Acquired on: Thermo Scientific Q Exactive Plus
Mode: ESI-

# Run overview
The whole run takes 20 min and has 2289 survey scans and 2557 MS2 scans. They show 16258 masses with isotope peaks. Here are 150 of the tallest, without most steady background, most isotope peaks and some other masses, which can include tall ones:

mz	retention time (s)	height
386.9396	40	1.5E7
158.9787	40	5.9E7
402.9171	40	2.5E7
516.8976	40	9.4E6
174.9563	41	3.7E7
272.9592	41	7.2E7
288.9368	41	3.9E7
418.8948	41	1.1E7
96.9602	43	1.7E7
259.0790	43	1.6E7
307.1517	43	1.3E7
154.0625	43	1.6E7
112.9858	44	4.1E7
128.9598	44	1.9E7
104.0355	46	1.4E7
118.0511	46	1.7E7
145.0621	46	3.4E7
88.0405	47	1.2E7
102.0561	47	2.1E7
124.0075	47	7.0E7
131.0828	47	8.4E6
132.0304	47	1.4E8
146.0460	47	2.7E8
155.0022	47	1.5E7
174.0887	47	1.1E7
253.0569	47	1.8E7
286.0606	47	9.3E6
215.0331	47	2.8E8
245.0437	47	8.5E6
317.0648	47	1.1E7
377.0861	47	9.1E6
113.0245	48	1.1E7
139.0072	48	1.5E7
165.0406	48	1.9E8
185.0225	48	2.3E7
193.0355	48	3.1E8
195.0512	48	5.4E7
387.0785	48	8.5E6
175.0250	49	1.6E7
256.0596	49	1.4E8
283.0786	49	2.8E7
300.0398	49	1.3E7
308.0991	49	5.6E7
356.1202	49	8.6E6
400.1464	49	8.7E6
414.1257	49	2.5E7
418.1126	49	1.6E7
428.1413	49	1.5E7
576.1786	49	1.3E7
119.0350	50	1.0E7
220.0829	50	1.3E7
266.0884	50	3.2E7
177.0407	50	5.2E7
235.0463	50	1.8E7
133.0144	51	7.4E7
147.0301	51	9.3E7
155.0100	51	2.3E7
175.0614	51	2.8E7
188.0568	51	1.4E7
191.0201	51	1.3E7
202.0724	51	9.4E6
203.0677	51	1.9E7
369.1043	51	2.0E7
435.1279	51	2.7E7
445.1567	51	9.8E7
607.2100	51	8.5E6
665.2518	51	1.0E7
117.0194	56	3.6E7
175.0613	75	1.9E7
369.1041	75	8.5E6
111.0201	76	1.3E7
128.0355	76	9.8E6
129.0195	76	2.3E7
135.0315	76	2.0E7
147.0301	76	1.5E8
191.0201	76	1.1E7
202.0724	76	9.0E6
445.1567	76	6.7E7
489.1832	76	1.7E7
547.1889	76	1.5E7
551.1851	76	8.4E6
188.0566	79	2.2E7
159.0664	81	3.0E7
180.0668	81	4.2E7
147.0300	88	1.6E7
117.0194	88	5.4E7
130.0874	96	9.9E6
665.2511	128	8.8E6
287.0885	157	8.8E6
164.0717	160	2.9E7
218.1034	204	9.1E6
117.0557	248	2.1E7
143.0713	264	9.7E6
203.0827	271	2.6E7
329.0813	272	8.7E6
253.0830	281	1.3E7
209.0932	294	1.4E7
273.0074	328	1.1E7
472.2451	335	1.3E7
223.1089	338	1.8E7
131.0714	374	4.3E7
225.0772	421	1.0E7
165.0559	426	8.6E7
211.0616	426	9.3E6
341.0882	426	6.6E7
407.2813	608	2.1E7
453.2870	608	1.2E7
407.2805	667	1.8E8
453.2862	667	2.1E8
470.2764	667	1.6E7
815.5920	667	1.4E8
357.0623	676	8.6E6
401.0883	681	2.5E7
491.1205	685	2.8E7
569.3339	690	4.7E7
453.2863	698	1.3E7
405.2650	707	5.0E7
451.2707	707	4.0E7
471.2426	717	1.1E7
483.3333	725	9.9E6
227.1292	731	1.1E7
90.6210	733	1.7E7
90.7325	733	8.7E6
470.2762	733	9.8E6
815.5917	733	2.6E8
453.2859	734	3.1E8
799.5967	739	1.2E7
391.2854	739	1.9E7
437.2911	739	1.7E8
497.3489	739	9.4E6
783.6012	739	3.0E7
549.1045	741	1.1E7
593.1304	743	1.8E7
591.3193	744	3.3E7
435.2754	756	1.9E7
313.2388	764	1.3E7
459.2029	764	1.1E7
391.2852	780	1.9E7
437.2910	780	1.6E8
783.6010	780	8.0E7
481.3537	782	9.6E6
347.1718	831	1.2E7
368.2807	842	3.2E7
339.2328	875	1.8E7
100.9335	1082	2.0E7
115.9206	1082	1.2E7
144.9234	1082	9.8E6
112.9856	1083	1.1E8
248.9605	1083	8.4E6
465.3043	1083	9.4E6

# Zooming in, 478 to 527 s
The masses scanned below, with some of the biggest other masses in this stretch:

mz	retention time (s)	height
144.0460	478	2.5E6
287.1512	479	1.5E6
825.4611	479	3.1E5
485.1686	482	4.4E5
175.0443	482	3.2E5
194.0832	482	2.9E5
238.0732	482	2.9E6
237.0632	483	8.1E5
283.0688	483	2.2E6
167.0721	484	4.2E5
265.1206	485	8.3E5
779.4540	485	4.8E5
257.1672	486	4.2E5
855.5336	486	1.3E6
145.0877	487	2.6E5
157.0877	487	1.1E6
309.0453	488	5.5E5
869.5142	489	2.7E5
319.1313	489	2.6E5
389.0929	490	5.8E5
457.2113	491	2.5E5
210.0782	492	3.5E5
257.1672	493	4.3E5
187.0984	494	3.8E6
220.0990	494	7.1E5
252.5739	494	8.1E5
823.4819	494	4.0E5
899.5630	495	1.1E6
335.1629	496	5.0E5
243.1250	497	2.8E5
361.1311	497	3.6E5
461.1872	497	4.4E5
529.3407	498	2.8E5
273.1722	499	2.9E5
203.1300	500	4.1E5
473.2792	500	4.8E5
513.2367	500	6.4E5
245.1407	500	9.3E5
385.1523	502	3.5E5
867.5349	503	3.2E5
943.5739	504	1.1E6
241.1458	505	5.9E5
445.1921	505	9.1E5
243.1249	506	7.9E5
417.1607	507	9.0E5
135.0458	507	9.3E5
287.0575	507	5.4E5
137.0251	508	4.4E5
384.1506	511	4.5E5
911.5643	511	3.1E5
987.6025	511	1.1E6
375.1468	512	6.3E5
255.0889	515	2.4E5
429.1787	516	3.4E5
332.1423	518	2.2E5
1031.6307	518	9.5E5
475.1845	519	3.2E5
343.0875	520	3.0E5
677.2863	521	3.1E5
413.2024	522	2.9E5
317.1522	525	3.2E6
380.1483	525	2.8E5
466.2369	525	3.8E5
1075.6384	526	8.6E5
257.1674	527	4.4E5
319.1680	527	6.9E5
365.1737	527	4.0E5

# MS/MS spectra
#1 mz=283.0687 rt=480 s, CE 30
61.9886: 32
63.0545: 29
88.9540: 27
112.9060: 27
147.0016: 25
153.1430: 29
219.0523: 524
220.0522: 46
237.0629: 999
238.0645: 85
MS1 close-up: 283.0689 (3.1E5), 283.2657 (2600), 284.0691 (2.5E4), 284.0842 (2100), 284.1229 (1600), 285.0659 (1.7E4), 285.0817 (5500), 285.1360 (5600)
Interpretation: Neutral losses: CH2O2 to 237.0629, CH2O2 + H2O to 219.0523. Candidate ion formulas, none certain: C10H11N4O6- 0.93. Assuming C10H11N4O6-: fragments: 237.0629 C9H9N4O4-, 219.0523 C9H7N4O3-. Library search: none.

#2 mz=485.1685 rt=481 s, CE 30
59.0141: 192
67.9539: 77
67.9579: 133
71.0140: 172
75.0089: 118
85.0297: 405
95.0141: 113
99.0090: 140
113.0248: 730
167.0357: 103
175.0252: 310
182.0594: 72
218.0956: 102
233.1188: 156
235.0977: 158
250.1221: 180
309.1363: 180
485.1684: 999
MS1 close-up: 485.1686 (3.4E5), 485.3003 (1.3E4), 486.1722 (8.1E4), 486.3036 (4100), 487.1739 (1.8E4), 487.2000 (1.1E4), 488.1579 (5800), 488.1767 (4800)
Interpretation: C22H29O12-; most likely C22H30O12 as [M-H]-. No structure assigned.
Annotated peaks: m/z 485.1684 C22H29O12- precursor | m/z 250.1221 C14H18O4-• | m/z 235.0977 C13H15O4- | m/z 233.1188 C14H17O3- | m/z 218.0956 C13H14O3-• | m/z 175.0252 C6H7O6- | m/z 167.0357 C8H7O4- | m/z 113.0248 C5H5O3- | m/z 99.0090 C4H3O3- | m/z 95.0141 C5H3O2- | m/z 85.0297 C4H5O2- | m/z 75.0089 C2H3O3- | m/z 71.0140 C3H3O2- | m/z 59.0141 C2H3O2-

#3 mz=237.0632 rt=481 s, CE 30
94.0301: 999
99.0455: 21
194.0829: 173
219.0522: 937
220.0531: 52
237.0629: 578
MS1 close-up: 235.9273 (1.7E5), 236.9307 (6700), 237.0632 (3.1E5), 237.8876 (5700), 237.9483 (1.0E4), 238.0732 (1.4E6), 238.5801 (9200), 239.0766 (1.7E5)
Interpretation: Formula only (level 4): ion C9H9N4O4-; adduct uncertain.
Annotated peaks: m/z 237.0629 C9H9N4O4- precursor | m/z 219.0522 C9H7N4O3- (loss of H2O) | m/z 94.0301 C5H4NO-

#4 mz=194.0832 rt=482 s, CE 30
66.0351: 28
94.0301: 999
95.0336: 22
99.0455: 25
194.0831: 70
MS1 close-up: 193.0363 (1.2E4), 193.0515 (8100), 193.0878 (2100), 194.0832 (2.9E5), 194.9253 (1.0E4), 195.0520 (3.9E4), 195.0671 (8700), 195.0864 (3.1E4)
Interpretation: Composition C10H12NO3-; not identified further. Possibly formed in the source.
Annotated peaks: m/z 194.0831 C10H12NO3- precursor | m/z 94.0301 C5H4NO-

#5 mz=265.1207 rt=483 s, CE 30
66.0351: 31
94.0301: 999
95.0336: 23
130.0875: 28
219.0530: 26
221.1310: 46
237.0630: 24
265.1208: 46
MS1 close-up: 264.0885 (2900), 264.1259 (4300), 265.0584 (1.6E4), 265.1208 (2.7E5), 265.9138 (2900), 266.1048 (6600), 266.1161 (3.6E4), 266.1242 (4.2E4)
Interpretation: Candidate ion formulas, none certain: C13H17N2O4- 0.41. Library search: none.

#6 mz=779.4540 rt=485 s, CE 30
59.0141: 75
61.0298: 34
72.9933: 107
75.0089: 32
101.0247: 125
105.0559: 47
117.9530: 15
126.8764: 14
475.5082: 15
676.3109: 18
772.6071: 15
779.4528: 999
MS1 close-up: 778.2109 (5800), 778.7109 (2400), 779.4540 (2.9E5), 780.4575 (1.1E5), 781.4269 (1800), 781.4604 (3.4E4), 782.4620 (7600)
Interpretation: No formula scored well. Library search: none.

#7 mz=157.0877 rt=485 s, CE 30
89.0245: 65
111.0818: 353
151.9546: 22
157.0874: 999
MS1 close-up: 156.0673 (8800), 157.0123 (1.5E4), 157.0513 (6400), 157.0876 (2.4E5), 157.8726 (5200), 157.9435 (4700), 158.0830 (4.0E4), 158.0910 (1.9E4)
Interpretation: Composition C8H13O3-; not identified further.
Annotated peaks: m/z 157.0874 C8H13O3- precursor | m/z 111.0818 C7H11O- (loss of CH2O2) | m/z 89.0245 C3H5O3- (loss of C5H8)

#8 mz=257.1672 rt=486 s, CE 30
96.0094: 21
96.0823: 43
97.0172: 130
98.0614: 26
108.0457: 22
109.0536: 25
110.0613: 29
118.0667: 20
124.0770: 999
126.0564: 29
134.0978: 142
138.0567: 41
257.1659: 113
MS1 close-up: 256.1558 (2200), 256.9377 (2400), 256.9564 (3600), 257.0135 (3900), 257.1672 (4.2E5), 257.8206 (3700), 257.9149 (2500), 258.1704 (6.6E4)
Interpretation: Tentative composition C16H21N2O-.
Annotated peaks: m/z 257.1659 C16H21N2O- precursor | m/z 134.0978 C9H12N- | m/z 124.0770 C7H10NO- | m/z 96.0823 C6H10N-

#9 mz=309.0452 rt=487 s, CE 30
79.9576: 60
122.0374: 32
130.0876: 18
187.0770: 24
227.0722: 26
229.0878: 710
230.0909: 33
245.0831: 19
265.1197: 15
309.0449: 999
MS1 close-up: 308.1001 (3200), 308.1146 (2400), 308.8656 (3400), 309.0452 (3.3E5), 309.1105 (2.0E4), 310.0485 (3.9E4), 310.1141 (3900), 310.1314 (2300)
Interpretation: C14H13O6S-; most likely C14H14O6S as [M-H]-. No structure assigned.
Annotated peaks: m/z 309.0449 C14H13O6S- precursor | m/z 229.0878 C14H13O3- (loss of SO3)

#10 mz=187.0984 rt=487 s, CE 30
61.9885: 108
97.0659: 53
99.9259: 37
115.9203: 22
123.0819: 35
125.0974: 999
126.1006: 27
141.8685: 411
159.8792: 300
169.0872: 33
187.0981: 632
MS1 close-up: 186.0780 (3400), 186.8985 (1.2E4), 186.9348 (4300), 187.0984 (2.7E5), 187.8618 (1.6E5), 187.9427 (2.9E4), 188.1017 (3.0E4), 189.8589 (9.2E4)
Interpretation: Tentative composition C9H15O4-. The call may need more than this one scan.
Annotated peaks: m/z 187.0981 C9H15O4- precursor | m/z 125.0974 C8H13O- (loss of CH2O3) | m/z 97.0659 C6H9O- (loss of C3H6O3)

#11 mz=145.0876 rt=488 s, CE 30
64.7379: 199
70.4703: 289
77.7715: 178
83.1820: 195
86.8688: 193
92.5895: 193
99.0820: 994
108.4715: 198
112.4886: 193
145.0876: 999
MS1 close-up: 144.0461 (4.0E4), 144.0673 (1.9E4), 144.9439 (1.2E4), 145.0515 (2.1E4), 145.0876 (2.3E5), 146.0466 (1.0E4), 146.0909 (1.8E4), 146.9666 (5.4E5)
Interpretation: Composition C7H13O3-; not identified further. A better scan would help confirm this.

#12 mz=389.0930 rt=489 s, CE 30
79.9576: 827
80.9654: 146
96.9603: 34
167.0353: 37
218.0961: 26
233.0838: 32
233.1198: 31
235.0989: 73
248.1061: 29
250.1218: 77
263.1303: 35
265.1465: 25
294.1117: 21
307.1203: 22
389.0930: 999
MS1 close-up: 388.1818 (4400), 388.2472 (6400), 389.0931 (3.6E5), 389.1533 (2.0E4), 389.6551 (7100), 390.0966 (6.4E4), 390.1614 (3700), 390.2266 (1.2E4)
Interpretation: C16H21O9S-; most likely C16H22O9S as [M-H]-. No structure assigned.
Annotated peaks: m/z 389.0930 C16H21O9S- precursor | m/z 167.0353 C8H7O4- | m/z 96.9603 HO4S- | m/z 80.9654 HO3S-

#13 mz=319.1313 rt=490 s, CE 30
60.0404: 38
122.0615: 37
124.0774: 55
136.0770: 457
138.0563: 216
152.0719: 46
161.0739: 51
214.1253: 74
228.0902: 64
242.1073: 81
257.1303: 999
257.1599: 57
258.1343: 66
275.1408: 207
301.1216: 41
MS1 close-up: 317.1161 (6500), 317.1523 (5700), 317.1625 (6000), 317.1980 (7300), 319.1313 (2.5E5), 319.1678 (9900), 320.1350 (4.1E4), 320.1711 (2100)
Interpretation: C16H19N2O5-; most likely C16H20N2O5 as [M-H]-. No structure assigned.
Annotated peaks: m/z 275.1408 C15H19N2O3- (loss of CO2) | m/z 257.1303 C15H17N2O2- (loss of CH2O3) | m/z 152.0719 C8H10NO2- | m/z 138.0563 C7H8NO2- | m/z 136.0770 C8H10NO- | m/z 124.0774 C7H10NO-

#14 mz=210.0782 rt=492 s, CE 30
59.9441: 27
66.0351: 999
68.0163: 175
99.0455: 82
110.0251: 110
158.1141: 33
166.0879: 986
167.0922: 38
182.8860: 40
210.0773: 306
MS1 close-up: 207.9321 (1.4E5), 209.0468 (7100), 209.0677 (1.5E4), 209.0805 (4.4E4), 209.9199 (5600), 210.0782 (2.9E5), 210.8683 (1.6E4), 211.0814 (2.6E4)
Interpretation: Tentative composition C10H12NO4-.
Annotated peaks: m/z 210.0773 C10H12NO4- precursor | m/z 166.0879 C9H12NO2- (loss of CO2) | m/z 110.0251 C5H4NO2- | m/z 99.0455 C5H7O2- | m/z 66.0351 C4H4N-

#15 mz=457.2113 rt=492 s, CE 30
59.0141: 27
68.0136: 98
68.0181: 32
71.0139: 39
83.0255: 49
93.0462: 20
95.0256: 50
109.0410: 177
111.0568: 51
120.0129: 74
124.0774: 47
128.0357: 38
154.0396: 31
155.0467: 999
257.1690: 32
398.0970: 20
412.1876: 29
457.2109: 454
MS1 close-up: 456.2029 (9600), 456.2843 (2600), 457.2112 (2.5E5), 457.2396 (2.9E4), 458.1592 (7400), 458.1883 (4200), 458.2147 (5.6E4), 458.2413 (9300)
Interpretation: Tentative composition C23H29N4O6-.
Annotated peaks: m/z 457.2109 C23H29N4O6- precursor | m/z 155.0467 C6H7N2O3- | m/z 124.0774 C7H10NO- | m/z 111.0568 C5H7N2O- | m/z 109.0410 C5H5N2O- | m/z 95.0256 C4H3N2O- | m/z 83.0255 C3H3N2O- | m/z 68.0136 C3H2NO-

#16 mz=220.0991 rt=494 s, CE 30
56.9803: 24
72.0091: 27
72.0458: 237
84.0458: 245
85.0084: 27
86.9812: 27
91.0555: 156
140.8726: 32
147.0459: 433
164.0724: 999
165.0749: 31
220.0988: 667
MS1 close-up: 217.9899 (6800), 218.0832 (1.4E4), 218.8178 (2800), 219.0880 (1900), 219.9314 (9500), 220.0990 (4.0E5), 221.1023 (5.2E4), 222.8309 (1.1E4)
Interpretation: Composition C12H14NO3-; not identified further.
Annotated peaks: m/z 220.0988 C12H14NO3- precursor | m/z 164.0724 C9H10NO2- (loss of C3H4O) | m/z 147.0459 C9H7O2- (loss of C3H7NO) | m/z 91.0555 C7H7- | m/z 84.0458 C4H6NO- | m/z 72.0458 C3H6NO-

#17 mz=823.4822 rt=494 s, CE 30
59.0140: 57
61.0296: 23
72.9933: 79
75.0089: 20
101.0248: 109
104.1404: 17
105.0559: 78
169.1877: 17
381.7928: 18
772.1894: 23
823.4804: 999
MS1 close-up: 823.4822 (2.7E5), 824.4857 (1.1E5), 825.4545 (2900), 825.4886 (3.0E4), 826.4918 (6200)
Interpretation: No formula scored well. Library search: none.

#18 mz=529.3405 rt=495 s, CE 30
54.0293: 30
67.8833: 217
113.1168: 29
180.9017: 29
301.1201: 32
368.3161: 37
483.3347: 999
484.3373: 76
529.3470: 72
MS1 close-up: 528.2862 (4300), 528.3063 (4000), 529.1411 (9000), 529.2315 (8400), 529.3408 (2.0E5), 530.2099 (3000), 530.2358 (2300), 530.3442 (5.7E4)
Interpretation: Tentative composition C28H49O9-. A better scan would help confirm this.
Annotated peaks: m/z 483.3347 C27H47O7- (loss of CH2O2)

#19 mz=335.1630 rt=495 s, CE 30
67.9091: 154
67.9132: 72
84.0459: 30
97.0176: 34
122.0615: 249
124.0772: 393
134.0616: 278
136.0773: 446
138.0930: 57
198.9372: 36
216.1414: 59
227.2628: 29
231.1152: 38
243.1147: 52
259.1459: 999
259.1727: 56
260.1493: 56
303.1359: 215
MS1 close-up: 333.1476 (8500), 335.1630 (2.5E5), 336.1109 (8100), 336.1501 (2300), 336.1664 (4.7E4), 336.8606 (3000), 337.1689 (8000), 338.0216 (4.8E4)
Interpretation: C17H23N2O5-; most likely C17H24N2O5 as [M-H]-. No structure assigned.
Annotated peaks: m/z 303.1359 C16H19N2O4- (loss of CH4O) | m/z 259.1459 C15H19N2O2- (loss of C2H4O3) | m/z 243.1147 C14H15N2O2- (loss of C3H8O3) | m/z 138.0930 C8H12NO- | m/z 136.0773 C8H10NO- | m/z 134.0616 C8H8NO- | m/z 124.0772 C7H10NO- | m/z 122.0615 C7H8NO-

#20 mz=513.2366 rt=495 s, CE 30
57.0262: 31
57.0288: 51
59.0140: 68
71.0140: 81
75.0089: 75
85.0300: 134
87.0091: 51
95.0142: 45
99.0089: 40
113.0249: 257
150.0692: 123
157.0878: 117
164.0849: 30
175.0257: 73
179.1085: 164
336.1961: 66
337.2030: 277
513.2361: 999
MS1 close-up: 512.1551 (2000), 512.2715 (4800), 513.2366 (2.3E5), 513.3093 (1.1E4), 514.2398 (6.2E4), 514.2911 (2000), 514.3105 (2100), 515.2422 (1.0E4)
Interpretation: Composition C25H37O11-; not identified further.
Annotated peaks: m/z 513.2361 C25H37O11- precursor | m/z 337.2030 C19H29O5- | m/z 179.1085 C11H15O2- | m/z 175.0257 C6H7O6- | m/z 164.0849 C10H12O2-• | m/z 157.0878 C8H13O3- | m/z 150.0692 C9H10O2-• | m/z 113.0249 C5H5O3- | m/z 99.0089 C4H3O3- | m/z 95.0142 C5H3O2- | m/z 87.0091 C3H3O3- | m/z 85.0300 C4H5O2- | m/z 75.0089 C2H3O3- | m/z 71.0140 C3H3O2- | m/z 59.0140 C2H3O2-

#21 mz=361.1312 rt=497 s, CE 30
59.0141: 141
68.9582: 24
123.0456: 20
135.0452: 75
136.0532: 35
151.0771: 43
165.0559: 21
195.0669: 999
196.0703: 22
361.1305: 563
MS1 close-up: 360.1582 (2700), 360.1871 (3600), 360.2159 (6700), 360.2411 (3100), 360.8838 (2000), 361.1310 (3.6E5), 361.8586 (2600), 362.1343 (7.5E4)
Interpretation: C19H21O7-; most likely C19H22O7 as [M-H]-. No structure assigned.
Annotated peaks: m/z 361.1305 C19H21O7- precursor | m/z 195.0669 C10H11O4- | m/z 151.0771 C9H11O2- | m/z 135.0452 C8H7O2- | m/z 59.0141 C2H3O2-

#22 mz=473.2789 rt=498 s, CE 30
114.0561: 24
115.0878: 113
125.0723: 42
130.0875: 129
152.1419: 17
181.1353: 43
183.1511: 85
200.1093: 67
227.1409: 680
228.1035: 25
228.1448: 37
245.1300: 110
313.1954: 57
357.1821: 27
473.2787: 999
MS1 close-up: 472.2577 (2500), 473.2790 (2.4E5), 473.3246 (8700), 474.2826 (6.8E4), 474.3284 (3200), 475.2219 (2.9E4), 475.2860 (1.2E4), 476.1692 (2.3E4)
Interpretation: C25H37N4O5-; most likely C25H38N4O5 as [M-H]-. No structure assigned.
Annotated peaks: m/z 473.2787 C25H37N4O5- precursor | m/z 245.1300 C14H17N2O2- | m/z 227.1409 C11H19N2O3- | m/z 183.1511 C10H19N2O- | m/z 181.1353 C10H17N2O- | m/z 130.0875 C6H12NO2- | m/z 125.0723 C6H9N2O- | m/z 115.0878 C5H11N2O-
Chance of each structure for C25H38N4O5 [M-H]-: CC(C)CC(NC(=O)C1CCCN1C(=O)C(Cc1ccccc1)NC(=O)C(N)C(C)C)C(=O)O (in silico): 0.10 | CCC(C)C(NC(=O)C1CCCN1C(=O)C(Cc1ccccc1)NC(=O)C(N)C(C)C)C(=O)O (in silico): 0.09 | something else: 0.81

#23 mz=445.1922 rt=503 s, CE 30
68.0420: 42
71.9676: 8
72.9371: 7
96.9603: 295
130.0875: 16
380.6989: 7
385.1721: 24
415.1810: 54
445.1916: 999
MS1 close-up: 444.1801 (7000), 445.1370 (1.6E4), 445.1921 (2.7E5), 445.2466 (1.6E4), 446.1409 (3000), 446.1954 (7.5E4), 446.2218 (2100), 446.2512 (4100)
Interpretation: C21H33O8S-; most likely C21H34O8S as [M-H]-. No structure assigned.
Annotated peaks: m/z 445.1916 C21H33O8S- precursor | m/z 415.1810 C20H31O7S- (loss of CH2O) | m/z 96.9603 HO4S-
Chance of each structure for C21H34O8S [M-H]-: CC12CCC(O)CC1CCC1C2C(OS(=O)(=O)O)CC2(C)C1CCC2(O)C(=O)CO (in silico): 0.08 | Ptilosteroid A, C=CC1C(O)C(O)C2C3CCC4C(O)C(O)C(OS(=O)(=O)O)CC4(C)C3CCC12C: 0.05 | CC12CCC(OS(=O)(=O)O)CC1CCC1C2C(O)CC2(C)C1CCC2(O)C(=O)CO (in silico): 0.04 | something else: 0.83

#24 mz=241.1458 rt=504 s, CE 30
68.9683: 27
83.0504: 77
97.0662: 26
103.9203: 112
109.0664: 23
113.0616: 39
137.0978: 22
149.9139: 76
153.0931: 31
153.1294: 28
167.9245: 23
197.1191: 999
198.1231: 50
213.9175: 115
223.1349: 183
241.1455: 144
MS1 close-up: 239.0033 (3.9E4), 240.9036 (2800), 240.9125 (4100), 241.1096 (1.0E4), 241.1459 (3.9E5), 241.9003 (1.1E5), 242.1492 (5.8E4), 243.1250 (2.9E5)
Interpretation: C13H21O4-; most likely C13H22O4 as [M-H]-. No structure assigned.
Annotated peaks: m/z 241.1455 C13H21O4- precursor | m/z 223.1349 C13H19O3- (loss of H2O) | m/z 197.1191 C11H17O3- (loss of C2H4O) | m/z 83.0504 C5H7O-

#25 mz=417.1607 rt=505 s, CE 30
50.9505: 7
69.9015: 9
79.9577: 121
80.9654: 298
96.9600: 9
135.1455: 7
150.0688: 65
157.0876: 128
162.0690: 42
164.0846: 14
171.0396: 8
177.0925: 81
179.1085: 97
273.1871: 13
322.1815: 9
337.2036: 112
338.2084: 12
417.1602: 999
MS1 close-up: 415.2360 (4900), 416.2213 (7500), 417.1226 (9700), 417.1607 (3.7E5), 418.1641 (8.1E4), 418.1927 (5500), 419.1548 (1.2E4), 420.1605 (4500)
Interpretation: C19H29O8S-; most likely C19H30O8S as [M-H]-. No structure assigned.
Annotated peaks: m/z 417.1602 C19H29O8S- precursor | m/z 337.2036 C19H29O5- (loss of SO3) | m/z 273.1871 C18H25O2- | m/z 179.1085 C11H15O2- | m/z 177.0925 C11H13O2- | m/z 162.0690 C10H10O2-• | m/z 157.0876 C8H13O3- | m/z 150.0688 C9H10O2-• | m/z 80.9654 HO3S-

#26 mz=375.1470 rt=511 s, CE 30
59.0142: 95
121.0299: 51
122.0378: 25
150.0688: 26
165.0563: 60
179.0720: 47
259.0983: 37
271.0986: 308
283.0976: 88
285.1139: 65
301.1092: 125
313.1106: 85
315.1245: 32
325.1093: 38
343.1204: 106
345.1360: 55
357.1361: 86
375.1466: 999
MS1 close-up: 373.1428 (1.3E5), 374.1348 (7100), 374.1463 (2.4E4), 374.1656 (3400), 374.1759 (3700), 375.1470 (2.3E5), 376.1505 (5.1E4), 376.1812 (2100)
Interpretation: Composition C20H23O7-; not identified further.
Annotated peaks: m/z 375.1466 C20H23O7- precursor | m/z 325.1093 C19H17O5- | m/z 315.1245 C18H19O5- (loss of C2H4O2) | m/z 301.1092 C17H17O5- (loss of C3H6O2) | m/z 285.1139 C17H17O4- (loss of C3H6O3) | m/z 283.0976 C17H15O4- (loss of C3H8O3) | m/z 271.0986 C16H15O4- | m/z 259.0983 C15H15O4- | m/z 179.0720 C10H11O3- | m/z 165.0563 C9H9O3- | m/z 121.0299 C7H5O2- | m/z 59.0142 C2H3O2-

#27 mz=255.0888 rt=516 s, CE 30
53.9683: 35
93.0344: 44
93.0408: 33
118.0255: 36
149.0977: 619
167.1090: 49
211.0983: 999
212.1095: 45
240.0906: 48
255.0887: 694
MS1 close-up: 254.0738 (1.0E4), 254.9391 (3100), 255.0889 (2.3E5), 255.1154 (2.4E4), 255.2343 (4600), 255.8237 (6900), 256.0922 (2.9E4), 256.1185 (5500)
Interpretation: Tentative composition C12H15O6-.
Annotated peaks: m/z 255.0887 C12H15O6- precursor | m/z 211.0983 C11H15O4- (loss of CO2) | m/z 149.0977 C10H13O- | m/z 93.0344 C6H5O-
Chance of each structure for C12H16O6 [M-H]-: Threo-Telfairic acid, CCC(=CC=CC(C(=O)O)C(C)C(=O)O)C(=O)O: 0.04 | Paralactonic acid D, CC1C=C(CCC(=O)O)C(=O)OC1CCC(=O)O: 0.04 | CCC(O)c1oc(CCC(=O)O)c(C(=O)O)c1C: 0.04 | something else: 0.88

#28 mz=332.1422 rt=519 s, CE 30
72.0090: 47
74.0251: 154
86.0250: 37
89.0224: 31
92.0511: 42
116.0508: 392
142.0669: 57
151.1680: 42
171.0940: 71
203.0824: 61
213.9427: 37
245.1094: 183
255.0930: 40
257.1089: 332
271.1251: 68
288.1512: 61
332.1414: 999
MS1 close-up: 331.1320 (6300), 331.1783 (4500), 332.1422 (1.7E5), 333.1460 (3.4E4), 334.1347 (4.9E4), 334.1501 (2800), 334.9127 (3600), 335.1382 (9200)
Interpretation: Composition C20H18N3O2-; not identified further.
Annotated peaks: m/z 332.1414 C20H18N3O2- precursor | m/z 288.1512 C19H18N3- (loss of CO2) | m/z 271.1251 C19H15N2- (loss of CH3NO2) | m/z 257.1089 C18H13N2- (loss of C2H5NO2) | m/z 255.0930 C18H11N2- (loss of C2H7NO2) | m/z 245.1094 C17H13N2- (loss of C3H5NO2) | m/z 203.0824 C11H11N2O2- | m/z 142.0669 C10H8N- | m/z 116.0508 C8H6N- | m/z 92.0511 C6H6N- | m/z 86.0250 C3H4NO2- | m/z 74.0251 C2H4NO2- | m/z 72.0090 C2H2NO2-

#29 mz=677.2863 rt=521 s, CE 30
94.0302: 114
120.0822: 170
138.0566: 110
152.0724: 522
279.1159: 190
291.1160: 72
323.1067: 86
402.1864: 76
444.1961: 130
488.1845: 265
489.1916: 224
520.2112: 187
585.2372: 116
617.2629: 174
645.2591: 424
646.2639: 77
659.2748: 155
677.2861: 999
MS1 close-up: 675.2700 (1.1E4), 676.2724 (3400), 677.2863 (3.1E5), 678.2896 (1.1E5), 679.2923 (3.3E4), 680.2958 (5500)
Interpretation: Composition C35H41N4O10-; not identified further.
Annotated peaks: m/z 677.2861 C35H41N4O10- precursor | m/z 659.2748 C35H39N4O9- (loss of H2O) | m/z 645.2591 C34H37N4O9- (loss of CH4O) | m/z 617.2629 C33H37N4O8- (loss of C2H4O2) | m/z 489.1916 C29H29O7- | m/z 444.1961 C28H28O5-• | m/z 402.1864 C29H24NO- | m/z 291.1160 C6H19N4O9- | m/z 152.0724 C8H10NO2- | m/z 138.0566 C7H8NO2- | m/z 120.0822 C8H10N- | m/z 94.0302 C5H4NO-

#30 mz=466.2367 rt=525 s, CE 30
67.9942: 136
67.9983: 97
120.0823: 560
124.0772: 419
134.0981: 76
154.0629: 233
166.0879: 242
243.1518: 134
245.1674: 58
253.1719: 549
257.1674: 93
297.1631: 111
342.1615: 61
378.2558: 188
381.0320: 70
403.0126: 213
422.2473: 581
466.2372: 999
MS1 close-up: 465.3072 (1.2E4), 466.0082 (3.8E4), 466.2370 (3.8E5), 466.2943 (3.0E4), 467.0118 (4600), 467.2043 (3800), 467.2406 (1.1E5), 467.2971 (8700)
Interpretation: C26H32N3O5-; most likely C26H33N3O5 as [M-H]-. No structure assigned.
Annotated peaks: m/z 466.2372 C26H32N3O5- precursor | m/z 378.2558 C24H32N3O- (loss of C2O4) | m/z 342.1615 C24H22O2-• | m/z 253.1719 C17H21N2- | m/z 166.0879 C9H12NO2- | m/z 154.0629 C6H8N3O2- | m/z 134.0981 C9H12N- | m/z 124.0772 C7H10NO- | m/z 120.0823 C8H10N-

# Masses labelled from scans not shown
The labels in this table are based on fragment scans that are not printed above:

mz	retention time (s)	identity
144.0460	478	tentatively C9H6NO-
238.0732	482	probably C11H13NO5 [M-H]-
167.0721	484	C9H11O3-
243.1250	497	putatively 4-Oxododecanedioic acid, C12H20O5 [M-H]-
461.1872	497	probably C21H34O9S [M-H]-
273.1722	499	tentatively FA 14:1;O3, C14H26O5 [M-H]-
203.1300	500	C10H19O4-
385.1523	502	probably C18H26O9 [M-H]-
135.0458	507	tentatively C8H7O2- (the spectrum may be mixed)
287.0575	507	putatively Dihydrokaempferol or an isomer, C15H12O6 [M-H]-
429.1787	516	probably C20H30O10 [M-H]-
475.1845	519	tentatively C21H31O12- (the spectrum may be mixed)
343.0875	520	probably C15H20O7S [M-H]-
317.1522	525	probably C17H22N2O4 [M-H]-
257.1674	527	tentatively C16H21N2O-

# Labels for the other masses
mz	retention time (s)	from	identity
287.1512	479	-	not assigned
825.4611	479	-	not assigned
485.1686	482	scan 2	probably C22H30O12 [M-H]-
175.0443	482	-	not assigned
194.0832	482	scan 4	probably C10H12NO3-
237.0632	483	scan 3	C9H9N4O4-
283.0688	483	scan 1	not assigned
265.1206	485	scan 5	not assigned
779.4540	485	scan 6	not assigned
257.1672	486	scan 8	tentatively C16H21N2O-
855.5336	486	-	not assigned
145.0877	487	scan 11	probably C7H13O3-
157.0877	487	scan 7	C8H13O3-
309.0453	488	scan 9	probably C14H14O6S [M-H]-
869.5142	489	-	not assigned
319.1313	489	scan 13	probably C16H20N2O5 [M-H]-
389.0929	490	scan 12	probably C16H22O9S [M-H]-
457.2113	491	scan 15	tentatively C23H29N4O6-
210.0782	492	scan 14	tentatively C10H12NO4-
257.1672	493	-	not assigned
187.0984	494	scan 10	tentatively C9H15O4-
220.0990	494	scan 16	C12H14NO3-
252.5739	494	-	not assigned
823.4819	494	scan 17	not assigned
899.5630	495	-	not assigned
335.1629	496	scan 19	probably C17H24N2O5 [M-H]-
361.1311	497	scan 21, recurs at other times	probably C19H22O7 [M-H]- (perhaps background, or a peak's tail)
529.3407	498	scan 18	tentatively C28H49O9-
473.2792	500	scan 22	probably C25H38N4O5 [M-H]-
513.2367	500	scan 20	C25H37O11-
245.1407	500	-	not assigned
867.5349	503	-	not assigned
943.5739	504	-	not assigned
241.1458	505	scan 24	probably C13H22O4 [M-H]-
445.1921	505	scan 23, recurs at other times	probably C21H34O8S [M-H]- (perhaps background, or a peak's tail)
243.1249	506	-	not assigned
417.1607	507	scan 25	probably C19H30O8S [M-H]-
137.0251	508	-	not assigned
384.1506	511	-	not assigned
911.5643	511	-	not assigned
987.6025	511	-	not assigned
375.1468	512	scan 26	C20H23O7-
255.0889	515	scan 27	tentatively C12H15O6-
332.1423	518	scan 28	C20H18N3O2-
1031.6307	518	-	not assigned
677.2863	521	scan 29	C35H41N4O10-
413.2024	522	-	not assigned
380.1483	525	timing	probably [M+NO3]- of the molecule that gives 317.1522 (C17H22N2O4)
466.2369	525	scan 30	probably C26H33N3O5 [M-H]-
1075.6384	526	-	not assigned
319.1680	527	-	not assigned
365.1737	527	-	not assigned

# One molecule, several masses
- At 525 s, 2 masses probably come from one molecule, C17H22N2O4: 317.1522 [M-H]- and 380.1483 [M+NO3]-.